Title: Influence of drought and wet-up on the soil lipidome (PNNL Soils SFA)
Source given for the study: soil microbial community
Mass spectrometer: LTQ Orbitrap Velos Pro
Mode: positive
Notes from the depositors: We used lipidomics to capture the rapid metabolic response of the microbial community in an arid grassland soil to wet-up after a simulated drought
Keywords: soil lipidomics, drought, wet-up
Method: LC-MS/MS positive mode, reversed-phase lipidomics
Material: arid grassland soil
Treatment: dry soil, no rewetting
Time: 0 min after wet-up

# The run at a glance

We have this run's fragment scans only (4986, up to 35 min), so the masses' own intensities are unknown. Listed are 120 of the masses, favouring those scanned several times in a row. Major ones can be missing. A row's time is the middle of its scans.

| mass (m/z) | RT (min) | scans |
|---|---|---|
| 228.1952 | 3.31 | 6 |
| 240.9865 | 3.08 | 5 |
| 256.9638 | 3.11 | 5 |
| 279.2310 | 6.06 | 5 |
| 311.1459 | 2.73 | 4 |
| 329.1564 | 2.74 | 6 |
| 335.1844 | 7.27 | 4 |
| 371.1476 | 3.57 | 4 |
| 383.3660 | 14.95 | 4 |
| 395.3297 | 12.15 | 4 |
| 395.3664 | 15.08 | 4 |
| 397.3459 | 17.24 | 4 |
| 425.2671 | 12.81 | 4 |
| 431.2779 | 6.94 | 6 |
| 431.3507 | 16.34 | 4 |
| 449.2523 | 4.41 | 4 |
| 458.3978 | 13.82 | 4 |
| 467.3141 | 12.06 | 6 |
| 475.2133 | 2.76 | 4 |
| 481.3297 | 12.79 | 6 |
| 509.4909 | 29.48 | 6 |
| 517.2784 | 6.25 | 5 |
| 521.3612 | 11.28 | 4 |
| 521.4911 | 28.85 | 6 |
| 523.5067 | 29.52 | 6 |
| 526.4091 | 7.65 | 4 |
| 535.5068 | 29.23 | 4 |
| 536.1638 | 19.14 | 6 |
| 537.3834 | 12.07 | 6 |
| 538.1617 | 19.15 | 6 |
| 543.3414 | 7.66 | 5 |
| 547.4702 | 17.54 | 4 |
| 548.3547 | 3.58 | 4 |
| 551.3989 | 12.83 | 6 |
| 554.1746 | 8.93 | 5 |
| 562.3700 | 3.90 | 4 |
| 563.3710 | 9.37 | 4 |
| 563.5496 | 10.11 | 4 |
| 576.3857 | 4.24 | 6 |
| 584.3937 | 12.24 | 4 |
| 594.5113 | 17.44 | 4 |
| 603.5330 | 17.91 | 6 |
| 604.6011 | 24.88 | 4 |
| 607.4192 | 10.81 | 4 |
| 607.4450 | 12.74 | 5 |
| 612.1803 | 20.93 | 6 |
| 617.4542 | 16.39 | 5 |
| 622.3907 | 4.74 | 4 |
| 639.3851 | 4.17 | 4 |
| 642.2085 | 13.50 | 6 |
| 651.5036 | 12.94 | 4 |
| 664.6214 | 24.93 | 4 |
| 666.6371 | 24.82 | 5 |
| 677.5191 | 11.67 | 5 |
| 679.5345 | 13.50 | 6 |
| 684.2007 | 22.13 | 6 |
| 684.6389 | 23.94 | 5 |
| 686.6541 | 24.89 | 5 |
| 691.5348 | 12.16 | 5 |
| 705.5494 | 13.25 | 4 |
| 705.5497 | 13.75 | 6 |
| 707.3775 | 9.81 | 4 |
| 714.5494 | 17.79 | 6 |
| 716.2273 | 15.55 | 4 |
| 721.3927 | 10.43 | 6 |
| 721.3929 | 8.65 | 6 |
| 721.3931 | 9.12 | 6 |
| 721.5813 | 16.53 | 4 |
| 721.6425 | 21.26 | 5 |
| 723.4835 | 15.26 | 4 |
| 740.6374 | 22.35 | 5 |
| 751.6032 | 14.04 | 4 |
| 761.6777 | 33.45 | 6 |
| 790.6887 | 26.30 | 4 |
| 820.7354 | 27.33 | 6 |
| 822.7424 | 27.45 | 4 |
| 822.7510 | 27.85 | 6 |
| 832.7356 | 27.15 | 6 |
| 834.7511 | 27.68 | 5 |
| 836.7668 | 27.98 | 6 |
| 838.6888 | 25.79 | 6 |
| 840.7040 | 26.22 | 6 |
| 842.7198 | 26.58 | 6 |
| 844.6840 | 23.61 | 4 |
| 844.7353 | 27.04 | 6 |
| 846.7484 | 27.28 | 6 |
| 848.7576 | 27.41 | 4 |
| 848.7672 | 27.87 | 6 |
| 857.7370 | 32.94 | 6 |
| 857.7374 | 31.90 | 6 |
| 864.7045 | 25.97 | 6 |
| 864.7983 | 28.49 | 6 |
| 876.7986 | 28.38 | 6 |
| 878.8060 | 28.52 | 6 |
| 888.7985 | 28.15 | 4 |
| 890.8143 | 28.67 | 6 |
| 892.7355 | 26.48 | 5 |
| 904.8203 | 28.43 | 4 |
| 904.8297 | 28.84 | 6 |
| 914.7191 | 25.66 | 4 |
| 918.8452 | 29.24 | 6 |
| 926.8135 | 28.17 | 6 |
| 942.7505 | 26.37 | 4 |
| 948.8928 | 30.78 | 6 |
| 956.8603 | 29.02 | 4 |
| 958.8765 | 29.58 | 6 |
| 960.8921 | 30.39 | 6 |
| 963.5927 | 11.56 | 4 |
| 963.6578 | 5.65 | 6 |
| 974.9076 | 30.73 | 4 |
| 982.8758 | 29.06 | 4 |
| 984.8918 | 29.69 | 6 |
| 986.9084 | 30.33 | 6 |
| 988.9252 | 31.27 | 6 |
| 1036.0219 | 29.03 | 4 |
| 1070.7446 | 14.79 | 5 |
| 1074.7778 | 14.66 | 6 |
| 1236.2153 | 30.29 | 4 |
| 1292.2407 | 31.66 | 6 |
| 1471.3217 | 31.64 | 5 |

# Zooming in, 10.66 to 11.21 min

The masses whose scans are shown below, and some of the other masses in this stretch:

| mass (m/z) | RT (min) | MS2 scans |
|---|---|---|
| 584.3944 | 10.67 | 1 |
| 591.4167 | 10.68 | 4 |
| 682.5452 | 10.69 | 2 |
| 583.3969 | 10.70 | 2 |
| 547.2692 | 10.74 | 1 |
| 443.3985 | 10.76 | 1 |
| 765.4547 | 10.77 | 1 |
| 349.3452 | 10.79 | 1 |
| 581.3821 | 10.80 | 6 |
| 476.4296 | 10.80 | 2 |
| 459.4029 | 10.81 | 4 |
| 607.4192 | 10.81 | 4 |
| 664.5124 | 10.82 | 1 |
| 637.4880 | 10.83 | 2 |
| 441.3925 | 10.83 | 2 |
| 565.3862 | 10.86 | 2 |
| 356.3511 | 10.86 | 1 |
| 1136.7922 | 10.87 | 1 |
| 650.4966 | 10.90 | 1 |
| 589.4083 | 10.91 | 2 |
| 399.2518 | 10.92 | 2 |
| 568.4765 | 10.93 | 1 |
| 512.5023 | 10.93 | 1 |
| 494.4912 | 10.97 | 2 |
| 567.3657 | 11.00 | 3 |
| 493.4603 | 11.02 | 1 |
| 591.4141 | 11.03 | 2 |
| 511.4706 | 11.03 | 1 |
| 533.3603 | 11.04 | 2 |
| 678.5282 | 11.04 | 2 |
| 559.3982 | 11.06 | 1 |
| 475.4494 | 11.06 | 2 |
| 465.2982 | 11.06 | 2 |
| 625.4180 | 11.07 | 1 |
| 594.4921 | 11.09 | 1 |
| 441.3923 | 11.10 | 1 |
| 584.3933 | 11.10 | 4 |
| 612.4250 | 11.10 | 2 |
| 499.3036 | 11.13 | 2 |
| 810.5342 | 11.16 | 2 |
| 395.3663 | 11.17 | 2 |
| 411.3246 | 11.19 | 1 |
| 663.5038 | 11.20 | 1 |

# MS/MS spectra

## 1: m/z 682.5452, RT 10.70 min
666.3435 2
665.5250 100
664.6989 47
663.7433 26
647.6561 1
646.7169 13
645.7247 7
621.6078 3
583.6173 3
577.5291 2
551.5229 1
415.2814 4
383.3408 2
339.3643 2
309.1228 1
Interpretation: Reads as inorganic or metal-containing ion. This scan alone may not settle the call. Estimated probability 0.78.

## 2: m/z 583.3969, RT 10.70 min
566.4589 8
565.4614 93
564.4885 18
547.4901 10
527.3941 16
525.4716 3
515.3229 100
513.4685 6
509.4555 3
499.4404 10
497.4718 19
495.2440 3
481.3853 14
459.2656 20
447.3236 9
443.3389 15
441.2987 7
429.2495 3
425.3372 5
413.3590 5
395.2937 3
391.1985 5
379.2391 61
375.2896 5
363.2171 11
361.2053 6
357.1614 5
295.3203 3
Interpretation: Composition C36H55O6+; not identified further. This scan alone may not settle the call. Some main peaks are unassigned, so the spectrum may be mixed.

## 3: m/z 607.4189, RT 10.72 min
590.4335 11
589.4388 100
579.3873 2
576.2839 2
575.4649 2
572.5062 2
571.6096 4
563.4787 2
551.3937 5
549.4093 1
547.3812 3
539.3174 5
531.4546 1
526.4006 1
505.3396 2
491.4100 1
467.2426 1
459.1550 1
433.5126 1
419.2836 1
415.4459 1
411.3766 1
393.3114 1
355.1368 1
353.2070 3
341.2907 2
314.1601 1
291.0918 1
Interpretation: Tentative composition C35H59O8+. This scan alone may not settle the call. Some main peaks are unassigned, so the spectrum may be mixed.

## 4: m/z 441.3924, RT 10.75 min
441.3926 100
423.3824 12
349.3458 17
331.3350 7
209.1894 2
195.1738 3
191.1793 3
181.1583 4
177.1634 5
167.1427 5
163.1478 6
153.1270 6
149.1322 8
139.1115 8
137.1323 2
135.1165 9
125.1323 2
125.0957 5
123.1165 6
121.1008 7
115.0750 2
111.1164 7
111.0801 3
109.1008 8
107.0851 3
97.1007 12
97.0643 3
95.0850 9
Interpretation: A weak lead: MG 24:1, C27H52O4, [M+H]+. Estimated probability 0.67.
Fragment ions:
  m/z 95.0850 C7H11+
  m/z 97.0643 C6H9O+
  m/z 97.1007 C7H13+
  m/z 107.0851 C8H11+
  m/z 109.1008 C8H13+
  m/z 111.0801 C7H11O+
  m/z 111.1164 C8H15+
  m/z 115.0750 C6H11O2+
  m/z 121.1008 C9H13+
  m/z 123.1165 C9H15+
  m/z 125.0957 C8H13O+
  m/z 125.1323 C9H17+
  m/z 135.1165 C10H15+
  m/z 137.1323 C10H17+
  m/z 139.1115 C9H15O+
  m/z 149.1322 C11H17+
  m/z 153.1270 C10H17O+
  m/z 163.1478 C12H19+
  m/z 167.1427 C11H19O+
  m/z 177.1634 C13H21+
  m/z 181.1583 C12H21O+
  m/z 191.1793 C14H23+
  m/z 195.1738 C13H23O+
  m/z 209.1894 C14H25O+
  m/z 331.3350 C24H43+
  m/z 349.3458 C24H45O+
  m/z 423.3824 C27H51O3+
  m/z 441.3926 precursor

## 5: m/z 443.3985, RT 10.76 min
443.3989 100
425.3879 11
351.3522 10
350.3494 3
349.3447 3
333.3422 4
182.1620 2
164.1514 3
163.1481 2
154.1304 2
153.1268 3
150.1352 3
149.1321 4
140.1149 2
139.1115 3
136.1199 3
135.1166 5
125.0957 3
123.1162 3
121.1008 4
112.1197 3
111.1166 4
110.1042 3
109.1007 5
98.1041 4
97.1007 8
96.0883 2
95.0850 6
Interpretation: Tentative composition C27H53O4+. The selected precursor is its M+2 isotope peak.

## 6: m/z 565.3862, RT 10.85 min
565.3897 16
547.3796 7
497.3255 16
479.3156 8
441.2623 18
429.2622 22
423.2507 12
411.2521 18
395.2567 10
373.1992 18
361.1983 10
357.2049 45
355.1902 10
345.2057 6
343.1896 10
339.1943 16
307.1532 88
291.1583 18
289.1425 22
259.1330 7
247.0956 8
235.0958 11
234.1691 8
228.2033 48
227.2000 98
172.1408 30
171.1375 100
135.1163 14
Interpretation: Tentative composition C36H53O5+. Estimated probability 0.74.
Fragment ions:
  m/z 135.1163 C10H15+
  m/z 171.1375 C10H19O2+
  m/z 227.2000 C14H27O2+
  m/z 235.0958 C13H15O4+
  m/z 247.0956 C14H15O4+
  m/z 259.1330 C16H19O3+
  m/z 289.1425 C17H21O4+
  m/z 291.1583 C17H23O4+
  m/z 307.1532 C17H23O5+
  m/z 339.1943 C22H27O3+
  m/z 343.1896 C21H27O4+
  m/z 345.2057 C21H29O4+
  m/z 355.1902 C22H27O4+
  m/z 357.2049 C22H29O4+
  m/z 361.1983 C21H29O5+
  m/z 373.1992 C22H29O5+
  m/z 395.2567 C26H35O3+
  m/z 411.2521 C26H35O4+
  m/z 423.2507 C27H35O4+
  m/z 429.2622 C26H37O5+
  m/z 441.2623 C27H37O5+
  m/z 479.3156 C31H43O4+
  m/z 497.3255 C31H45O5+
  m/z 565.3897 precursor

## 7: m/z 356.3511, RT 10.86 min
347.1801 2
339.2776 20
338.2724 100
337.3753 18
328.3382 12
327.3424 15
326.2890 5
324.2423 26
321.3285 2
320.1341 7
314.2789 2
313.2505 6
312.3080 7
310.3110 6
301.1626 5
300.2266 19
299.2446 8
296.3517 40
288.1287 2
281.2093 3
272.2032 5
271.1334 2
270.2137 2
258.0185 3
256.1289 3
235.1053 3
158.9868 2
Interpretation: Tentative composition C22H46NO2+.

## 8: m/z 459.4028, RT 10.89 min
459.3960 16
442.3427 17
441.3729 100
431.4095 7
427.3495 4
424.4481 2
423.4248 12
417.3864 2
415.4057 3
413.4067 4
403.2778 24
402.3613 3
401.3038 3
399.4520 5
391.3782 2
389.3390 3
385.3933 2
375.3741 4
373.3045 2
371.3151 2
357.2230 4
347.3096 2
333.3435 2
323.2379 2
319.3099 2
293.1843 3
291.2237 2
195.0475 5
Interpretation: Tentative composition C27H55O5+. Another ion of the same compound would help confirm this. Some main peaks are unassigned, so the spectrum may be mixed.

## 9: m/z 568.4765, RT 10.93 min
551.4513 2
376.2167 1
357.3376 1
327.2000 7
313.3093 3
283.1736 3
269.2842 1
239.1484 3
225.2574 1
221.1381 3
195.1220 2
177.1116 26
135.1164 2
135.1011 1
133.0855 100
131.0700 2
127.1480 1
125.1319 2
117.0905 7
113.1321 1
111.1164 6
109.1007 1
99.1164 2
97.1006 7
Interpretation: Tentatively CCCCCCCCCCCCCCCCOCCOCCOCCOCCOCCOCCOCCO or a related isomer (C30H62O8, [M+NH4]+). Estimated probability 0.64. Likely class: Organooxygen compounds.
Fragment ions:
  m/z 97.1006 C7H13+
  m/z 111.1164 C8H15+
  m/z 117.0905 C6H13O2+
  m/z 327.2000 C14H31O8+

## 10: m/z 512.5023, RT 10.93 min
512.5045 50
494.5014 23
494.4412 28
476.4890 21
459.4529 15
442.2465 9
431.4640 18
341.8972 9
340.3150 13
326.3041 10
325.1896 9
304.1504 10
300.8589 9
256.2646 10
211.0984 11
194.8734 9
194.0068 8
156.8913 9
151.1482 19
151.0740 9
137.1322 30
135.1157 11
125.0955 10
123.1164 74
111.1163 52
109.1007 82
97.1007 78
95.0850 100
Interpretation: C32H66NO3+; most likely C32H65NO3 as [M+H]+. No structure assigned. Estimated probability 0.92.
Fragment ions:
  m/z 95.0850 C7H11+
  m/z 97.1007 C7H13+
  m/z 109.1007 C8H13+
  m/z 111.1163 C8H15+
  m/z 123.1164 C9H15+
  m/z 125.0955 C8H13O+
  m/z 135.1157 C10H15+
  m/z 137.1322 C10H17+
  m/z 151.1482 C11H19+
  m/z 326.3041 C20H40NO2+
  m/z 459.4529 C32H59O+
  m/z 512.5045 precursor

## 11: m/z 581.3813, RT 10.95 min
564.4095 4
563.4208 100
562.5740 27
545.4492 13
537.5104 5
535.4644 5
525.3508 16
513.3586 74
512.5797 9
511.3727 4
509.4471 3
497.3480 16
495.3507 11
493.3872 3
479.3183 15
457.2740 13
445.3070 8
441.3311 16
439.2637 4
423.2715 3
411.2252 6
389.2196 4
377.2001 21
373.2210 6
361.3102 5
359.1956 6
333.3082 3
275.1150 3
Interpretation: Tentative composition C36H53O6+. This scan alone may not settle the call. Some main peaks are unassigned, so the spectrum may be mixed.

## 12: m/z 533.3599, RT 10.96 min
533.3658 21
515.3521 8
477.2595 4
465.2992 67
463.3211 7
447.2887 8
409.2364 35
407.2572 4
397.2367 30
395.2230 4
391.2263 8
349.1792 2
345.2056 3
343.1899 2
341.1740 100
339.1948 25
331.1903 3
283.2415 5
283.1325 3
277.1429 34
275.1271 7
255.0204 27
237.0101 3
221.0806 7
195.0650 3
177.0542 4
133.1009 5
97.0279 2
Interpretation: Tentative composition C35H49O4+. Estimated probability 0.87.
Fragment ions:
  m/z 133.1009 C10H13+
  m/z 177.0542 C10H9O3+
  m/z 221.0806 C12H13O4+
  m/z 275.1271 C16H19O4+
  m/z 277.1429 C16H21O4+
  m/z 283.2415 C21H31+
  m/z 339.1948 C22H27O3+
  m/z 341.1740 C21H25O4+
  m/z 391.2263 C26H31O3+
  m/z 397.2367 C25H33O4+
  m/z 409.2364 C26H33O4+
  m/z 447.2887 C30H39O3+
  m/z 463.3211 C31H43O3+
  m/z 465.2992 C30H41O4+
  m/z 515.3521 C35H47O3+
  m/z 533.3658 precursor

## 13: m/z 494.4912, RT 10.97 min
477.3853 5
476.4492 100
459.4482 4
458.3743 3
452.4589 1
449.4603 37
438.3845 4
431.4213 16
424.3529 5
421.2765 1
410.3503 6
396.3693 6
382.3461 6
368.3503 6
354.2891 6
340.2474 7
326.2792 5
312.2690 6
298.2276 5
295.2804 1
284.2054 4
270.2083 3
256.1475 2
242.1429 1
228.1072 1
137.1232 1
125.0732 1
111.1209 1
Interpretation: Elutes with scan 10, and together they fit one molecule, C32H65NO3, as [M+H]+ there and [M+H-H2O]+ here. So this ion is probably C32H64NO2+.

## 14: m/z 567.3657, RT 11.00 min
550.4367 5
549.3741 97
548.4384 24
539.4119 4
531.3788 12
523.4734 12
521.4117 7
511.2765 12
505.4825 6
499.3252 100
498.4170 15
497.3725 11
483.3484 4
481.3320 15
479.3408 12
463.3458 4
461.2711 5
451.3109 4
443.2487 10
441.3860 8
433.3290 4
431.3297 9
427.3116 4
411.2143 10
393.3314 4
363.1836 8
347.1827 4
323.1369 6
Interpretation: Tentative composition C35H51O6+. This scan alone may not settle the call. Some main peaks are unassigned, so the spectrum may be mixed.

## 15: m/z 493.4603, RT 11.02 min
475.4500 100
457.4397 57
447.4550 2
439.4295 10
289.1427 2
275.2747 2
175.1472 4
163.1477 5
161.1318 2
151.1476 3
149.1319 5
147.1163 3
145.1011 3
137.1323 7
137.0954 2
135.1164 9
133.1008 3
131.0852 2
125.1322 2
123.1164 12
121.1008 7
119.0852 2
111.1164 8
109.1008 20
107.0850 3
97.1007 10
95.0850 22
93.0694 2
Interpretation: A weak lead: FA 32:2;O, C32H60O3, [M+H]+. Estimated probability 0.80.
Fragment ions:
  m/z 95.0850 C7H11+
  m/z 97.1007 C7H13+
  m/z 109.1008 C8H13+
  m/z 111.1164 C8H15+
  m/z 121.1008 C9H13+
  m/z 123.1164 C9H15+
  m/z 135.1164 C10H15+
  m/z 137.1323 C10H17+
  m/z 149.1319 C11H17+
  m/z 163.1477 C12H19+
  m/z 439.4295 C32H55+
  m/z 457.4397 C32H57O+
  m/z 475.4500 C32H59O2+

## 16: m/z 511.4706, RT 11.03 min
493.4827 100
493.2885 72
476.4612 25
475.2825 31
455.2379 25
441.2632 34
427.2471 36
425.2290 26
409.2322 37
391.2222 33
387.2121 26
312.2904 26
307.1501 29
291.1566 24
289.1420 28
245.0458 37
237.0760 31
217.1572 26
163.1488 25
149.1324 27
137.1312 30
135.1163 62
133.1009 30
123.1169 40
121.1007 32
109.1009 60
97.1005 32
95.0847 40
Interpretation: Tentative composition C32H63O4+. Another ion of the same compound would help confirm this.

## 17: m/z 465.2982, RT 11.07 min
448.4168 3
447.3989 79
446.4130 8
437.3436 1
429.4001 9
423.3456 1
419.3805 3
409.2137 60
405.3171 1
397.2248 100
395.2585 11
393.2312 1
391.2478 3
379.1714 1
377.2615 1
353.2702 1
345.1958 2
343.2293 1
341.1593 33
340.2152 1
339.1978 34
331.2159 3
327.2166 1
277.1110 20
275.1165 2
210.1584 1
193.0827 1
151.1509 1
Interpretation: Tentative composition C30H41O4+. This scan alone may not settle the call. Some main peaks are unassigned, so the spectrum may be mixed.

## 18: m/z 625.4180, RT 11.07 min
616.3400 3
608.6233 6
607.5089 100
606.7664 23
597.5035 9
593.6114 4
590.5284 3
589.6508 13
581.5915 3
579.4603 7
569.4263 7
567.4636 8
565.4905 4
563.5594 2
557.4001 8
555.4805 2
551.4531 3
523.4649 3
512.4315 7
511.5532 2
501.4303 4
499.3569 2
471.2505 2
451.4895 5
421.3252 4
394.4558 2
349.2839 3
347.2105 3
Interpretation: Tentative composition C37H57N2O6+. This scan alone may not settle the call. Some main peaks are unassigned, so the spectrum may be mixed.

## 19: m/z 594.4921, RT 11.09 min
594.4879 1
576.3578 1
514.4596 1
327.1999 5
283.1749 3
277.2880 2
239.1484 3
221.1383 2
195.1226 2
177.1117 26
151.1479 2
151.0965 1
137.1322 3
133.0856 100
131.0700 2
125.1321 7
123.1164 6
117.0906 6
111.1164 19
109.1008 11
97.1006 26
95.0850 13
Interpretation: Tentatively CCCCCCCCC=CCCCCCCCCOCCOCCOCCOCCOCCOCCOCCO or a related isomer (C32H64O8, [M+NH4]+). Estimated probability 0.58.
Fragment ions:
  m/z 95.0850 C7H11+
  m/z 97.1006 C7H13+
  m/z 109.1008 C8H13+
  m/z 111.1164 C8H15+
  m/z 117.0906 C6H13O2+
  m/z 123.1164 C9H15+
  m/z 125.1321 C9H17+
  m/z 327.1999 C14H31O8+
  m/z 594.4879 precursor

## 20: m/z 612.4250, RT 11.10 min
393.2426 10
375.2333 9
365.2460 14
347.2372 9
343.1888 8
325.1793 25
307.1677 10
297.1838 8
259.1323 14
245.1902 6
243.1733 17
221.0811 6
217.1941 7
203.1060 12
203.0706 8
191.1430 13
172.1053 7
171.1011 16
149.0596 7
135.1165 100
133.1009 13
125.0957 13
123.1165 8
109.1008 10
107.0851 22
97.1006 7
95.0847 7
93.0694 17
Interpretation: Formula candidates: C37H58NO6+, score 0.57. Under C37H58NO6+: assigned ions: 393.2426 C26H33O3+, 365.2460 C25H33O2+, 347.2372 C25H31O+, 343.1888 C21H27O4+, 325.1793 C21H25O3+, 307.1677 C21H23O2+, 297.1838 C20H25O2+, 259.1323 C16H19O3+, 245.1902 C17H25O+, 243.1733 C17H23O+, 221.0811 C12H13O4+, 217.1941 C16H25+, 203.1060 C13H15O2+, 203.0706 C12H11O3+, 191.1430 C13H19O+, 171.1011 C9H15O3+, 149.0596 C9H9O2+, 135.1165 C10H15+, 133.1009 C10H13+, 125.0957 C8H13O+, 123.1165 C9H15+, 109.1008 C8H13+, 107.0851 C8H11+, 97.1006 C7H13+, 95.0847 C7H11+, 93.0694 C7H9+. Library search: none.

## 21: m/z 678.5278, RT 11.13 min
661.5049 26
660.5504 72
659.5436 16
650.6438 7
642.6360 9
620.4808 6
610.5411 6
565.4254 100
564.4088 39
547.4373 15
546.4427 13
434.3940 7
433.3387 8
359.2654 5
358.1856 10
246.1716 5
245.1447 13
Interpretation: Reads as inorganic or metal-containing ion. This scan alone may not settle the call. Estimated probability 0.78.

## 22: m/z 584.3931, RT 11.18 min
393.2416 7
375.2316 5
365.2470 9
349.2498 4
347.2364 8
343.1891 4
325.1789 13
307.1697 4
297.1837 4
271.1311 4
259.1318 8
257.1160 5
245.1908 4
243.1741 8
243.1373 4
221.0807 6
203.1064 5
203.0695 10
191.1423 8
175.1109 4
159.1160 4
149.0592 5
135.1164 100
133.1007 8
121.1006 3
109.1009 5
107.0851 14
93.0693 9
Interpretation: Formula candidates: C35H54NO6+, score 0.84. Under C35H54NO6+: peaks explained: 393.2416 C26H33O3+, 365.2470 C25H33O2+, 347.2364 C25H31O+, 325.1789 C21H25O3+, 307.1697 C21H23O2+, 271.1311 C17H19O3+, 259.1318 C16H19O3+, 257.1160 C16H17O3+, 243.1741 C17H23O+, 221.0807 C12H13O4+, 203.1064 C13H15O2+, 203.0695 C12H11O3+, 191.1423 C13H19O+, 159.1160 C12H15+, 149.0592 C9H9O2+, 135.1164 C10H15+, 133.1007 C10H13+, 109.1009 C8H13+, 107.0851 C8H11+, 93.0693 C7H9+. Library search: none.

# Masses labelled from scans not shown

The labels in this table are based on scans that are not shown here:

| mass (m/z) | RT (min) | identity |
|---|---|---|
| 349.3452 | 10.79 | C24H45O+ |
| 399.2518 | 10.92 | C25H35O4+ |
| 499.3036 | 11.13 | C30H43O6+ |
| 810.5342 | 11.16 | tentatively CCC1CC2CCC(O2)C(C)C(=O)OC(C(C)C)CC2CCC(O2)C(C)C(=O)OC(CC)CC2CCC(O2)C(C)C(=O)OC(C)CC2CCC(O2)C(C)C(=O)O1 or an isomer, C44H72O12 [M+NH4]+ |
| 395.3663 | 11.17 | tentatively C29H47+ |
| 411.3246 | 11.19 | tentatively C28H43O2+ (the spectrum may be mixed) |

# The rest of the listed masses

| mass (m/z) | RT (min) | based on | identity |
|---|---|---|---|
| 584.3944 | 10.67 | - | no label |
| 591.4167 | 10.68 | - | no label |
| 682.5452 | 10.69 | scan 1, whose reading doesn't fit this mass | no label |
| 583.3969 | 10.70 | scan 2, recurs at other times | probably C36H55O6+ (the spectrum may be mixed) (perhaps background, or a peak's tail) |
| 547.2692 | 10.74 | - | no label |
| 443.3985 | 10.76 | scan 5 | perhaps an isotope peak of C27H53O4+ |
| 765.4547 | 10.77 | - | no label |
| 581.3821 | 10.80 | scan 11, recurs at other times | tentatively C36H53O6+ (the spectrum may be mixed) (perhaps background, or a peak's tail) |
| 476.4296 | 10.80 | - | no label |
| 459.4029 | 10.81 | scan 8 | tentatively C27H55O5+ (the spectrum may be mixed) |
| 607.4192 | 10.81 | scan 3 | tentatively C35H59O8+ (the spectrum may be mixed) |
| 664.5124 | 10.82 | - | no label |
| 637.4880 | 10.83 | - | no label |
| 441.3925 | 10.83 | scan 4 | tentatively MG 24:1, C27H52O4 [M+H]+ |
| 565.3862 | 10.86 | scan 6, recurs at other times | tentatively C36H53O5+ (perhaps background, or a peak's tail) |
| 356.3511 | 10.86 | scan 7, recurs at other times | tentatively C22H46NO2+ (perhaps background, or a peak's tail) |
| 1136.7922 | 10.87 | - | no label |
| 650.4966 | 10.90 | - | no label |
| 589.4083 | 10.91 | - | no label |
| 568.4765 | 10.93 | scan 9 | tentatively CCCCCCCCCCCCCCCCOCCOCCOCCOCCOCCOCCOCCO or an isomer, C30H62O8 [M+NH4]+, usually a lab contaminant |
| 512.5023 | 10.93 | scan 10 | probably C32H65NO3 [M+H]+ |
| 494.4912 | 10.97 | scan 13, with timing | probably [M+H-H2O]+ of the molecule that gives 512.5023 (C32H65NO3) |
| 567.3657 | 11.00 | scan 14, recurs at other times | tentatively C35H51O6+ (the spectrum may be mixed) (perhaps background, or a peak's tail) |
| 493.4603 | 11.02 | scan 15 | tentatively FA 32:2;O, C32H60O3 [M+H]+ |
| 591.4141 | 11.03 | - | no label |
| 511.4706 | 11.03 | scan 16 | tentatively C32H63O4+ |
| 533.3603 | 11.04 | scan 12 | tentatively C35H49O4+ |
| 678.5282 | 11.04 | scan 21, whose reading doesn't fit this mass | no label |
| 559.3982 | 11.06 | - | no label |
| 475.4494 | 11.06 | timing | probably [M+H-H2O]+ of the molecule that gives 493.4603 (tentatively FA 32:2;O) |
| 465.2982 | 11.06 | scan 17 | tentatively C30H41O4+ (the spectrum may be mixed) |
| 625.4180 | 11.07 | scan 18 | tentatively C37H57N2O6+ (the spectrum may be mixed) |
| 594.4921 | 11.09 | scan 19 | tentatively CCCCCCCCC=CCCCCCCCCOCCOCCOCCOCCOCCOCCOCCO or an isomer, C32H64O8 [M+NH4]+, usually a lab contaminant |
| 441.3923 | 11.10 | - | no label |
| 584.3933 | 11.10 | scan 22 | no label |
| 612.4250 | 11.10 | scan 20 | no label |
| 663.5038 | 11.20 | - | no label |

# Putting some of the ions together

- At 10.93 min, 2 masses probably come from one molecule, C32H65NO3: 512.5023 [M+H]+ and 494.4912 [M+H-H2O]+.
- At 11.02 min, 2 masses probably come from one molecule, tentatively FA 32:2;O (C32H60O3): 493.4603 [M+H]+ and 475.4494 [M+H-H2O]+.